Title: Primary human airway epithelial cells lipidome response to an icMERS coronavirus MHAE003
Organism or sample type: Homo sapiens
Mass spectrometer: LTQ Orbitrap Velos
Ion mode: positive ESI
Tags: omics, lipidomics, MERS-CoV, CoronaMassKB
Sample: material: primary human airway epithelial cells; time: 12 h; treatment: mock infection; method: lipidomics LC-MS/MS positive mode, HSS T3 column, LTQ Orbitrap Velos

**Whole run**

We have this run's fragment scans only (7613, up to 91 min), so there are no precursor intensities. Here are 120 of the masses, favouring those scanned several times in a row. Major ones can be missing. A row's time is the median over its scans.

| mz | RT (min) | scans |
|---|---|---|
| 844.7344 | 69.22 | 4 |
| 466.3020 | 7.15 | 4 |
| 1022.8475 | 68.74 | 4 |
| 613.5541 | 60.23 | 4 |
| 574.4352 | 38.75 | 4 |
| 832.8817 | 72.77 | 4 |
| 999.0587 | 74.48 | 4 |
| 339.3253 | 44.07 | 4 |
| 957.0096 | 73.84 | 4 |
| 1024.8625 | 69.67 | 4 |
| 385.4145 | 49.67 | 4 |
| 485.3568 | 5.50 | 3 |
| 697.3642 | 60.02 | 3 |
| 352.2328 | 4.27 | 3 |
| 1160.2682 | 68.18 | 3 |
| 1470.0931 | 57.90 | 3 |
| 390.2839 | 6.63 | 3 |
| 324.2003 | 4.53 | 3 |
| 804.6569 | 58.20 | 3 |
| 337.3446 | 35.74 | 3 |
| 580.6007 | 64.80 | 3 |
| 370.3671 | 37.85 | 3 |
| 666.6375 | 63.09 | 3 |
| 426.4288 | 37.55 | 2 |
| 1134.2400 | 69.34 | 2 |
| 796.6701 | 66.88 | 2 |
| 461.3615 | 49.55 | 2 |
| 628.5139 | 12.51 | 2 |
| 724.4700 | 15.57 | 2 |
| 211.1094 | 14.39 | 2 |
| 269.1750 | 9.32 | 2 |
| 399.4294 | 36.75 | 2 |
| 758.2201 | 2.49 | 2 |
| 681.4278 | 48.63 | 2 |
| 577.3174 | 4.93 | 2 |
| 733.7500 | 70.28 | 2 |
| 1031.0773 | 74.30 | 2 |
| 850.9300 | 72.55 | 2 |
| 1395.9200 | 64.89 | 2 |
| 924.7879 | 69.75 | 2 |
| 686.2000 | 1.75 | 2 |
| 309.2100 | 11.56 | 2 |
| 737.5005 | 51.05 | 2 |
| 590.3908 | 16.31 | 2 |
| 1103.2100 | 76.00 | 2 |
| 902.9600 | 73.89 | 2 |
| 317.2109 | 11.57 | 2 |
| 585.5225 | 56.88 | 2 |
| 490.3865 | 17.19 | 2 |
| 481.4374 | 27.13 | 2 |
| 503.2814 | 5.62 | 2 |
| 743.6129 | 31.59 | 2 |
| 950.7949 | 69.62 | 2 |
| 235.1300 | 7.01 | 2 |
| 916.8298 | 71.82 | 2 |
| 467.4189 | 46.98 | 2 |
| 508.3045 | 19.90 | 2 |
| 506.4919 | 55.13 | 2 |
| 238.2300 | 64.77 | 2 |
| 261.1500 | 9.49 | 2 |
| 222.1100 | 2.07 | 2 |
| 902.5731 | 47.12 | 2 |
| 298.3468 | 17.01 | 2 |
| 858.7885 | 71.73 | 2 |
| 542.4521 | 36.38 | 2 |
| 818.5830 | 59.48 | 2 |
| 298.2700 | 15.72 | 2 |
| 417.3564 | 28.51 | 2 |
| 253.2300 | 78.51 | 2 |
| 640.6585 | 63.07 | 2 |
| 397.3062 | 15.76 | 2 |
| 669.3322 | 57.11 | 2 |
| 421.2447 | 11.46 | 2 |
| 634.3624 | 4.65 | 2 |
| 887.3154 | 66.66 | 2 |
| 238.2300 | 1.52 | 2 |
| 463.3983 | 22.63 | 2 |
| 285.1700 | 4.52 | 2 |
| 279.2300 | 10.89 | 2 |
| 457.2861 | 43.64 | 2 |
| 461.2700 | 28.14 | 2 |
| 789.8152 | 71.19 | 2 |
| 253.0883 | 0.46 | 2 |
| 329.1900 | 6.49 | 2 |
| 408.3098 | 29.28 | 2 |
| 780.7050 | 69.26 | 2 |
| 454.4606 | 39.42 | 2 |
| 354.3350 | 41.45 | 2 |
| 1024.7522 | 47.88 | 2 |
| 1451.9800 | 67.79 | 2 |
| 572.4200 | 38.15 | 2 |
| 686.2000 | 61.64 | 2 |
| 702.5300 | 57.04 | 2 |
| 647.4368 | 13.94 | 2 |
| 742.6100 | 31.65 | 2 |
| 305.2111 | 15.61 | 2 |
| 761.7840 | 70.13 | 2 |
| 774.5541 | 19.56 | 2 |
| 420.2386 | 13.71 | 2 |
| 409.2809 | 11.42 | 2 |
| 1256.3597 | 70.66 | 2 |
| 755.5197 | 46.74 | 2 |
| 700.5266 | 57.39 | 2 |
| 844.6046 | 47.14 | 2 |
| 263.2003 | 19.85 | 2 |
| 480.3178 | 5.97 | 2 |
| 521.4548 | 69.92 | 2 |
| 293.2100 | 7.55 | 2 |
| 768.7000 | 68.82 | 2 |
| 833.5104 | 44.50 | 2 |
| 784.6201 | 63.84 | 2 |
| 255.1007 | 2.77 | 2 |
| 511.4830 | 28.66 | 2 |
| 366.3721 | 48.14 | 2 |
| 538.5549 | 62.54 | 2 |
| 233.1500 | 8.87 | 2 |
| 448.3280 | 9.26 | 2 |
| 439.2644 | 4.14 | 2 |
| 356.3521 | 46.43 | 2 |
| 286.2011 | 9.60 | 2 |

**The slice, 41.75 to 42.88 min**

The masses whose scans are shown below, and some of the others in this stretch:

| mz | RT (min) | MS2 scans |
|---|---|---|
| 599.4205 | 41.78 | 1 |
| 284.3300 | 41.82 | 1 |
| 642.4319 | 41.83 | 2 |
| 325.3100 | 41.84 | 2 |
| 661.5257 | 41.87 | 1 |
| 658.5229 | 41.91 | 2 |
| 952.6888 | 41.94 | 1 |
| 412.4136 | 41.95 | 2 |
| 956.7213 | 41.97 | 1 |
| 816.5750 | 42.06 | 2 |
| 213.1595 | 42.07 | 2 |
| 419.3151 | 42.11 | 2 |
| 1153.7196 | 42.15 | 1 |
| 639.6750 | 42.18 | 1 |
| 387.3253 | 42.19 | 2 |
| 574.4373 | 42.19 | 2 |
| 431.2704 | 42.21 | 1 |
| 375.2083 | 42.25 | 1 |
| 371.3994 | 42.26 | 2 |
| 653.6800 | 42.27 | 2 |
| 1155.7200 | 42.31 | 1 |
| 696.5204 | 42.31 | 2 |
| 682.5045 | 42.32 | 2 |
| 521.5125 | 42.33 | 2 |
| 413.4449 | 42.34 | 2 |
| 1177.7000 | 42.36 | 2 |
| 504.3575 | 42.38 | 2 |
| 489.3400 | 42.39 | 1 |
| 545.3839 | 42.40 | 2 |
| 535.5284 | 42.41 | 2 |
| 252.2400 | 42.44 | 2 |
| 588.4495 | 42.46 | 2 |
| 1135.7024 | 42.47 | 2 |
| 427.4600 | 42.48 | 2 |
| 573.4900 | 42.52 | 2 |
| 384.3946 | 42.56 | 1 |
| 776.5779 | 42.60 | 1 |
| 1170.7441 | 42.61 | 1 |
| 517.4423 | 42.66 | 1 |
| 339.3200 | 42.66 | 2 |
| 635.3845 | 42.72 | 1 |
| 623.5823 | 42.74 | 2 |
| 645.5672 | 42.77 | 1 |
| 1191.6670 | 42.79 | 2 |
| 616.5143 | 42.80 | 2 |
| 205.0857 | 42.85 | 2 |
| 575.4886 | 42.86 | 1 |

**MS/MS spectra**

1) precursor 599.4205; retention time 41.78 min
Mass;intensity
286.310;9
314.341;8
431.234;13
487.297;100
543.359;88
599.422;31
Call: Likely formula C37H59O4P ([M+H]+, ion C37H60O4P+). Confidence 0.84.
Peak assignments: m/z 431.234 C25H36O4P+; m/z 487.297 C29H44O4P+; m/z 543.359 C33H52O4P+; m/z 599.422 C37H60O4P+ precursor

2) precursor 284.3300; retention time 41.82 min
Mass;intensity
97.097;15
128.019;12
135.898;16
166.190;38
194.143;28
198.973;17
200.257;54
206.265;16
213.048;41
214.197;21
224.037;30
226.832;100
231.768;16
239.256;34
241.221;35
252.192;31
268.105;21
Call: Ion formula probably C19H42N+. Much of the strong signal is not assigned to this ion.

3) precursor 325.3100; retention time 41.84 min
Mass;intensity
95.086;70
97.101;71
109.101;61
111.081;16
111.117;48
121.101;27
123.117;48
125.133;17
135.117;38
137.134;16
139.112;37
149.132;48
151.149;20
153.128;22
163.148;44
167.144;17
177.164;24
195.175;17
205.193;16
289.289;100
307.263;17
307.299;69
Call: Likely formula C21H40O2 ([M+H]+, ion C21H41O2+). Confidence 0.91.
Peak assignments: m/z 95.086 C7H11+; m/z 97.101 C7H13+; m/z 109.101 C8H13+; m/z 111.081 C7H11O+; m/z 111.117 C8H15+; m/z 121.101 C9H13+; m/z 123.117 C9H15+; m/z 125.133 C9H17+; m/z 135.117 C10H15+; m/z 137.134 C10H17+; m/z 139.112 C9H15O+; m/z 149.132 C11H17+; m/z 151.149 C11H19+; m/z 153.128 C10H17O+; m/z 163.148 C12H19+; m/z 167.144 C11H19O+; m/z 177.164 C13H21+; m/z 195.175 C13H23O+; m/z 289.289 C21H37+; m/z 307.299 C21H39O+

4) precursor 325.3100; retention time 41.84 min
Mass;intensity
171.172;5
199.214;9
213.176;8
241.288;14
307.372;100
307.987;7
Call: The ion is C21H41O2+. A better scan would help confirm this. Much of the strong signal is not assigned to this ion.

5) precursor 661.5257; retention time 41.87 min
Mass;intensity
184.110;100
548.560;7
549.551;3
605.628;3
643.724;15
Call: Likely the lipid SM 31:1;O2 (C36H73N2O6P, [M+H]+). A better scan would help confirm this. Confidence 0.79.
Peak assignments: m/z 184.110 C6H19NO3P+

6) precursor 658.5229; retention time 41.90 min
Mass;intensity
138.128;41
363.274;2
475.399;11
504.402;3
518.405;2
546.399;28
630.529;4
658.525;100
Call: Likely inorganic or metal-containing ion. A better scan would help confirm this. Confidence 0.78.

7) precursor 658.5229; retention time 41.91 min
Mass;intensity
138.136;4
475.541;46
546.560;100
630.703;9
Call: Likely inorganic or metal-containing ion. Confidence 0.80.

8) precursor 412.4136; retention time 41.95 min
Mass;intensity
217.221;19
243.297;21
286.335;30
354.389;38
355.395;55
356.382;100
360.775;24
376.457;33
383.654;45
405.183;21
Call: Ion formula probably C26H54NO2+. Much of the strong signal is not assigned to this ion.

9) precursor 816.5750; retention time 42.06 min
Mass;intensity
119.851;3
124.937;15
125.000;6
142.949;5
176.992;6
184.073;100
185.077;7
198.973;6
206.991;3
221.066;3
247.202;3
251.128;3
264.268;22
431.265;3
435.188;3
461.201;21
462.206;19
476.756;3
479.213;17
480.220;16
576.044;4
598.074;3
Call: Likely the lipid PS 38:2 (C44H82NO10P, [M+H]+). A better scan would help confirm this. Confidence 0.87.
Peak assignments: m/z 125.000 C2H6O4P+; m/z 184.073 C5H15NO4P+; m/z 264.268 C18H34N+

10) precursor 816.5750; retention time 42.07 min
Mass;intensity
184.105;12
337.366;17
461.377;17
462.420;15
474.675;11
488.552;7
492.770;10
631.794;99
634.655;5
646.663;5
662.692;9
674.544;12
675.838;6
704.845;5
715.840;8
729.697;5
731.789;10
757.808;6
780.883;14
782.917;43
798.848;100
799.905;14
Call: Ion formula probably C44H83NO10P+. A better scan would help confirm this. Much of the strong signal is not assigned to this ion.

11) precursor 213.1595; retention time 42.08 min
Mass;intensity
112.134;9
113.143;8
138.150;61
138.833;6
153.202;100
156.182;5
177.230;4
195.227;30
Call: The ion is C11H21N2O2+. A better scan would help confirm this. Much of the strong signal is not assigned to this ion.

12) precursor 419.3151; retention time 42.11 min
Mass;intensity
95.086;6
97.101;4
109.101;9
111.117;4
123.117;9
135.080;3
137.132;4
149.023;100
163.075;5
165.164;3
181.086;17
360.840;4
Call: Likely formula C26H42O4 ([M+H]+, ion C26H43O4+). Confidence 0.89. Likely class: Benzene and substituted derivatives.
Peak assignments: m/z 95.086 C7H11+; m/z 109.101 C8H13+; m/z 111.117 C8H15+; m/z 123.117 C9H15+; m/z 137.132 C10H17+; m/z 149.023 C8H5O3+; m/z 163.075 C10H11O2+; m/z 181.086 C10H13O3+

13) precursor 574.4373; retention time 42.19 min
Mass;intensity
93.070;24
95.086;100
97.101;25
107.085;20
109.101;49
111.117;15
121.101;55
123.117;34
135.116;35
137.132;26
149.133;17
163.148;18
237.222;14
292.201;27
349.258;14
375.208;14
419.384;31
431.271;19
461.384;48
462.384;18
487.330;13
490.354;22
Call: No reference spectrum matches. Candidate ion formulas, none certain: C35H61NO3P+ 0.09. Small ions: 163.148 C12H19+, 149.133 C11H17+, 137.132 C10H17+, 123.117 C9H15+, 121.101 C9H13+, 111.117 C8H15+, 109.101 C8H13+, 107.085 C8H11+, 97.101 C7H13+, 95.086 C7H11+, 93.070 C7H9+.

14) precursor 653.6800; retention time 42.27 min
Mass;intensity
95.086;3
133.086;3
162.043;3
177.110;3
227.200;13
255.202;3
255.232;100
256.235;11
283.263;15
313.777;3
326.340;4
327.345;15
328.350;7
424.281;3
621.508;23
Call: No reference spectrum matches. Candidate ion formulas, none certain: C43H89O3+ 0.23.

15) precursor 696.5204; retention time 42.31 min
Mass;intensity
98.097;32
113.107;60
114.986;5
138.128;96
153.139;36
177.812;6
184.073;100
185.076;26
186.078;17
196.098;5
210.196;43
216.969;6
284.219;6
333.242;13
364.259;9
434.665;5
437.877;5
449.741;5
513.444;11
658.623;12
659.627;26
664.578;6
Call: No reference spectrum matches. No formula scored well. Small ions: 153.139 C9H17N2+, 138.128 C9H16N+, 113.107 C6H13N2+, 98.097 C6H12N+.

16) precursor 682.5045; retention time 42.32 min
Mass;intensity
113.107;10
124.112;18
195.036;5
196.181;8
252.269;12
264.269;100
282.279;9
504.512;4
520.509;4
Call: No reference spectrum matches. No formula scored well. Small ions: 124.112 C8H14N+, 113.107 C6H13N2+.

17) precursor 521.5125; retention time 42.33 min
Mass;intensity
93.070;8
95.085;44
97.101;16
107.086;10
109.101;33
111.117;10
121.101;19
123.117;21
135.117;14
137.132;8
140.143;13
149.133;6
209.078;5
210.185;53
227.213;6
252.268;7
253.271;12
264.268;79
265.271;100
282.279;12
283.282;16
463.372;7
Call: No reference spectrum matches. No formula scored well. Small ions: 149.133 C11H17+, 140.143 C9H18N+, 137.132 C10H17+, 135.117 C10H15+, 123.117 C9H15+, 121.101 C9H13+, 111.117 C8H15+, 109.101 C8H13+, 107.086 C8H11+, 97.101 C7H13+, 95.085 C7H11+, 93.070 C7H9+.

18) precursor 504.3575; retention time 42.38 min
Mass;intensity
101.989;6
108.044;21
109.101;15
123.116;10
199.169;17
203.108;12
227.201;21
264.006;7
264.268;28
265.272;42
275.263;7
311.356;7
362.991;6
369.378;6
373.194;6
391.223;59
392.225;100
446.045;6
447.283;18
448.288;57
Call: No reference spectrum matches. No formula scored well. Small ions: 123.116 C9H15+, 109.101 C8H13+.

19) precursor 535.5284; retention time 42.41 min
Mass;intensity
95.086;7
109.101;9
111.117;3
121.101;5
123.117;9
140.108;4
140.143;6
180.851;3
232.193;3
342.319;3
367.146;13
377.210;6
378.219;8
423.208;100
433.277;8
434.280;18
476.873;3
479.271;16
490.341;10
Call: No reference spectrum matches. No formula scored well. Small ions: 140.143 C9H18N+, 123.117 C9H15+, 121.101 C9H13+, 109.101 C8H13+, 95.086 C7H11+.

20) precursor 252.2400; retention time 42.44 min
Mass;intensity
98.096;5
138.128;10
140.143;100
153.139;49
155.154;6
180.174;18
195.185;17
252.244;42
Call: Likely formula C15H29N3 ([M+H]+, ion C15H30N3+). Confidence 0.76.
Peak assignments: m/z 98.096 C6H12N+; m/z 138.128 C9H16N+; m/z 140.143 C9H18N+; m/z 153.139 C9H17N2+; m/z 155.154 C9H19N2+; m/z 180.174 C12H22N+; m/z 195.185 C12H23N2+; m/z 252.244 C15H30N3+ precursor

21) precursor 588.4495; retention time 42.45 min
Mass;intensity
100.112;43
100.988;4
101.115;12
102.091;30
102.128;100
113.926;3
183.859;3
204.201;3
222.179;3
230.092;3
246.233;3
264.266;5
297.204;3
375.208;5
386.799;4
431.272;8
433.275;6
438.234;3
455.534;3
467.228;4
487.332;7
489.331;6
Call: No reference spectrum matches. No formula scored well. Small ions: 102.128 C6H16N+, 100.112 C6H14N+.

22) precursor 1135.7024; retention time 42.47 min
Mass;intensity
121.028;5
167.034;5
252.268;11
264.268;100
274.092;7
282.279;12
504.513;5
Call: Tentatively GM3 d18:1/16:0, CCCCCCCCCCCCCC=CC(O)C(COC1OC(CO)C(OC2OC(CO)C(O)C(OC3(C(=O)O)CC(O)C(NC(C)=O)C(C(O)C(O)CO)O3)C2O)C(O)C1O)NC(=O)CCCCCCCCCCCCCCC or a related isomer (C57H104N2O21, [M+H-H2O]+). Confidence 0.51. Likely class: Sphingolipids.
Peak assignments: m/z 121.028 C7H5O2+; m/z 167.034 C8H7O4+; m/z 252.268 C17H34N+; m/z 264.268 C18H34N+; m/z 274.092 C11H16NO7+; m/z 282.279 C18H36NO+; m/z 504.513 C34H66NO+
Candidates for C57H104N2O21 [M+H-H2O]+, with the chance of each: GM3 d18:1/16:0, CCCCCCCCCCCCCC=CC(O)C(COC1OC(CO)C(OC2OC(CO)C(O)C(OC3(C(=O)O)CC(O)C(NC(C)=O)C(C(O)C(O)CO)O3)C2O)C(O)C1O)NC(=O)CCCCCCCCCCCCCCC: 0.30; other: 0.70

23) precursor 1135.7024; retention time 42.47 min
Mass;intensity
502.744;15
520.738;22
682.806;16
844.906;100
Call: Ion formula probably C57H103N2O20+. A better scan would help confirm this. Much of the strong signal is not assigned to this ion.

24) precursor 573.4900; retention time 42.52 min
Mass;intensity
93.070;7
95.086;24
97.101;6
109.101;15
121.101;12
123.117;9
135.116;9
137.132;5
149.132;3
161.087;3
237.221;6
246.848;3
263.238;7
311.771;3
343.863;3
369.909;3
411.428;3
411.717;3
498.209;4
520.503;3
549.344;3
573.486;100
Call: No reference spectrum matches. Candidate ion formulas, none certain: C37H65O4+ 0.13. Small ions: 137.132 C10H17+, 123.117 C9H15+, 121.101 C9H13+, 109.101 C8H13+, 97.101 C7H13+, 95.086 C7H11+, 93.070 C7H9+.

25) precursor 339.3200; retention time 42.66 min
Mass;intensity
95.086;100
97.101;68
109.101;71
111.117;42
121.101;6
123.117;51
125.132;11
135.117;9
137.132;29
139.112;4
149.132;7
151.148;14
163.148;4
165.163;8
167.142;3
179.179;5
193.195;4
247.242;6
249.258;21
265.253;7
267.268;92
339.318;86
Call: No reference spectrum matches. No formula scored well. Small ions: 137.132 C10H17+, 135.117 C10H15+, 125.132 C9H17+, 123.117 C9H15+, 121.101 C9H13+, 111.117 C8H15+, 109.101 C8H13+, 97.101 C7H13+, 95.086 C7H11+.

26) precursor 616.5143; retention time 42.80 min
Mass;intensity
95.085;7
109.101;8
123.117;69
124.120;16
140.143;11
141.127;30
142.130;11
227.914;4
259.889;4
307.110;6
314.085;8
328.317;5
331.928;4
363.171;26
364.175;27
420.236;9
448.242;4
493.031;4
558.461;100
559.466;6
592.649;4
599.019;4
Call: Ion formula probably C36H66N5O3+. Another ion of the same compound would help confirm this. Confidence 0.56.
Peak assignments: m/z 95.085 C7H11+; m/z 109.101 C8H13+; m/z 123.117 C9H15+; m/z 140.143 C9H18N+; m/z 141.127 C9H17O+; m/z 558.461 C34H60N3O3+

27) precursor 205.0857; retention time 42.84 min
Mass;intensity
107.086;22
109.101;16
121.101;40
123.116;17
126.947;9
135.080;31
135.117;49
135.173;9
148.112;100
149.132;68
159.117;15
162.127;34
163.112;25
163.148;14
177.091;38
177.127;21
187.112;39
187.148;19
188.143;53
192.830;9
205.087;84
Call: Ion formula probably C12H13O3+. A better scan would help confirm this.

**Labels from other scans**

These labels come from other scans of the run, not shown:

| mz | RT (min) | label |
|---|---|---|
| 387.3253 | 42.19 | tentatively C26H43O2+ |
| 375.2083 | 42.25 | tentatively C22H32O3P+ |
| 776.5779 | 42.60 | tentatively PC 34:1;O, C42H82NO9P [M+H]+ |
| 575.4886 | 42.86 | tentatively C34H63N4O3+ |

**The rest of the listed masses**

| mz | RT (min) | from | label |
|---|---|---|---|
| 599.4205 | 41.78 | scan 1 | probably C37H59O4P [M+H]+ |
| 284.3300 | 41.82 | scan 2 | tentatively C19H42N+ (the spectrum may be mixed) |
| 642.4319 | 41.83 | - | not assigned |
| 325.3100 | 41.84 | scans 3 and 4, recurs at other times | probably C21H40O2 [M+H]+ (perhaps background, or a peak's tail) |
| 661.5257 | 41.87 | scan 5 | likely SM 31:1;O2, C36H73N2O6P [M+H]+ |
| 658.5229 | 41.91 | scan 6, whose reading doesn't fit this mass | not assigned |
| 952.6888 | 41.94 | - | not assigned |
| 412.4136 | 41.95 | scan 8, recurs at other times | tentatively C26H54NO2+ (the spectrum may be mixed) (perhaps background, or a peak's tail) |
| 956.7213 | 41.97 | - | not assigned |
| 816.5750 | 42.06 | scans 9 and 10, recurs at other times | likely PS 38:2, C44H82NO10P [M+H]+ (perhaps background, or a peak's tail) |
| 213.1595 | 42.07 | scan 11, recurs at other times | probably C11H21N2O2+ (the spectrum may be mixed) (perhaps background, or a peak's tail) |
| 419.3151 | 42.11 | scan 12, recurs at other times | probably C26H42O4 [M+H]+ (perhaps background, or a peak's tail) |
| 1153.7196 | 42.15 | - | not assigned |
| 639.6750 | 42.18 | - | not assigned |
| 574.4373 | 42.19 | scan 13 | not assigned |
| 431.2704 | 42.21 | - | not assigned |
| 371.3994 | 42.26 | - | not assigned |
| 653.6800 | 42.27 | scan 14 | not assigned |
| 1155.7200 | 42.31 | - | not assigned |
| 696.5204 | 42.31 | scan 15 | not assigned |
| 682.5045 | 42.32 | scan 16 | not assigned |
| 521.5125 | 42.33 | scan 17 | not assigned |
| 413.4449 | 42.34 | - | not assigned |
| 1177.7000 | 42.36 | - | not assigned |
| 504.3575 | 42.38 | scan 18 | not assigned |
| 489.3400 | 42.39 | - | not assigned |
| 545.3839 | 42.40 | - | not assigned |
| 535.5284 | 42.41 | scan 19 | not assigned |
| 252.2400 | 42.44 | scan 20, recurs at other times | probably C15H29N3 [M+H]+ (perhaps background, or a peak's tail) |
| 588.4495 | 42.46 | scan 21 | not assigned |
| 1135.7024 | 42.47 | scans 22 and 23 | tentatively GM3 d18:1/16:0 or an isomer, C57H104N2O21 [M+H-H2O]+ |
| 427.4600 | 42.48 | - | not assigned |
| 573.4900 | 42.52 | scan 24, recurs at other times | not assigned (perhaps background, or a peak's tail) |
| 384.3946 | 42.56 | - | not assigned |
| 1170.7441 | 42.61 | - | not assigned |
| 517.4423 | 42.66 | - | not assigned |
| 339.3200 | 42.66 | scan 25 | not assigned |
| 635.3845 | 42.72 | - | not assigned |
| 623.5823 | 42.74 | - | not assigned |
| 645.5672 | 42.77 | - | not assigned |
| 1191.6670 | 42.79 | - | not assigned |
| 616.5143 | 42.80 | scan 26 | tentatively C36H66N5O3+ |
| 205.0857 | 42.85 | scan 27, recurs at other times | tentatively C12H13O3+ (perhaps background, or a peak's tail) |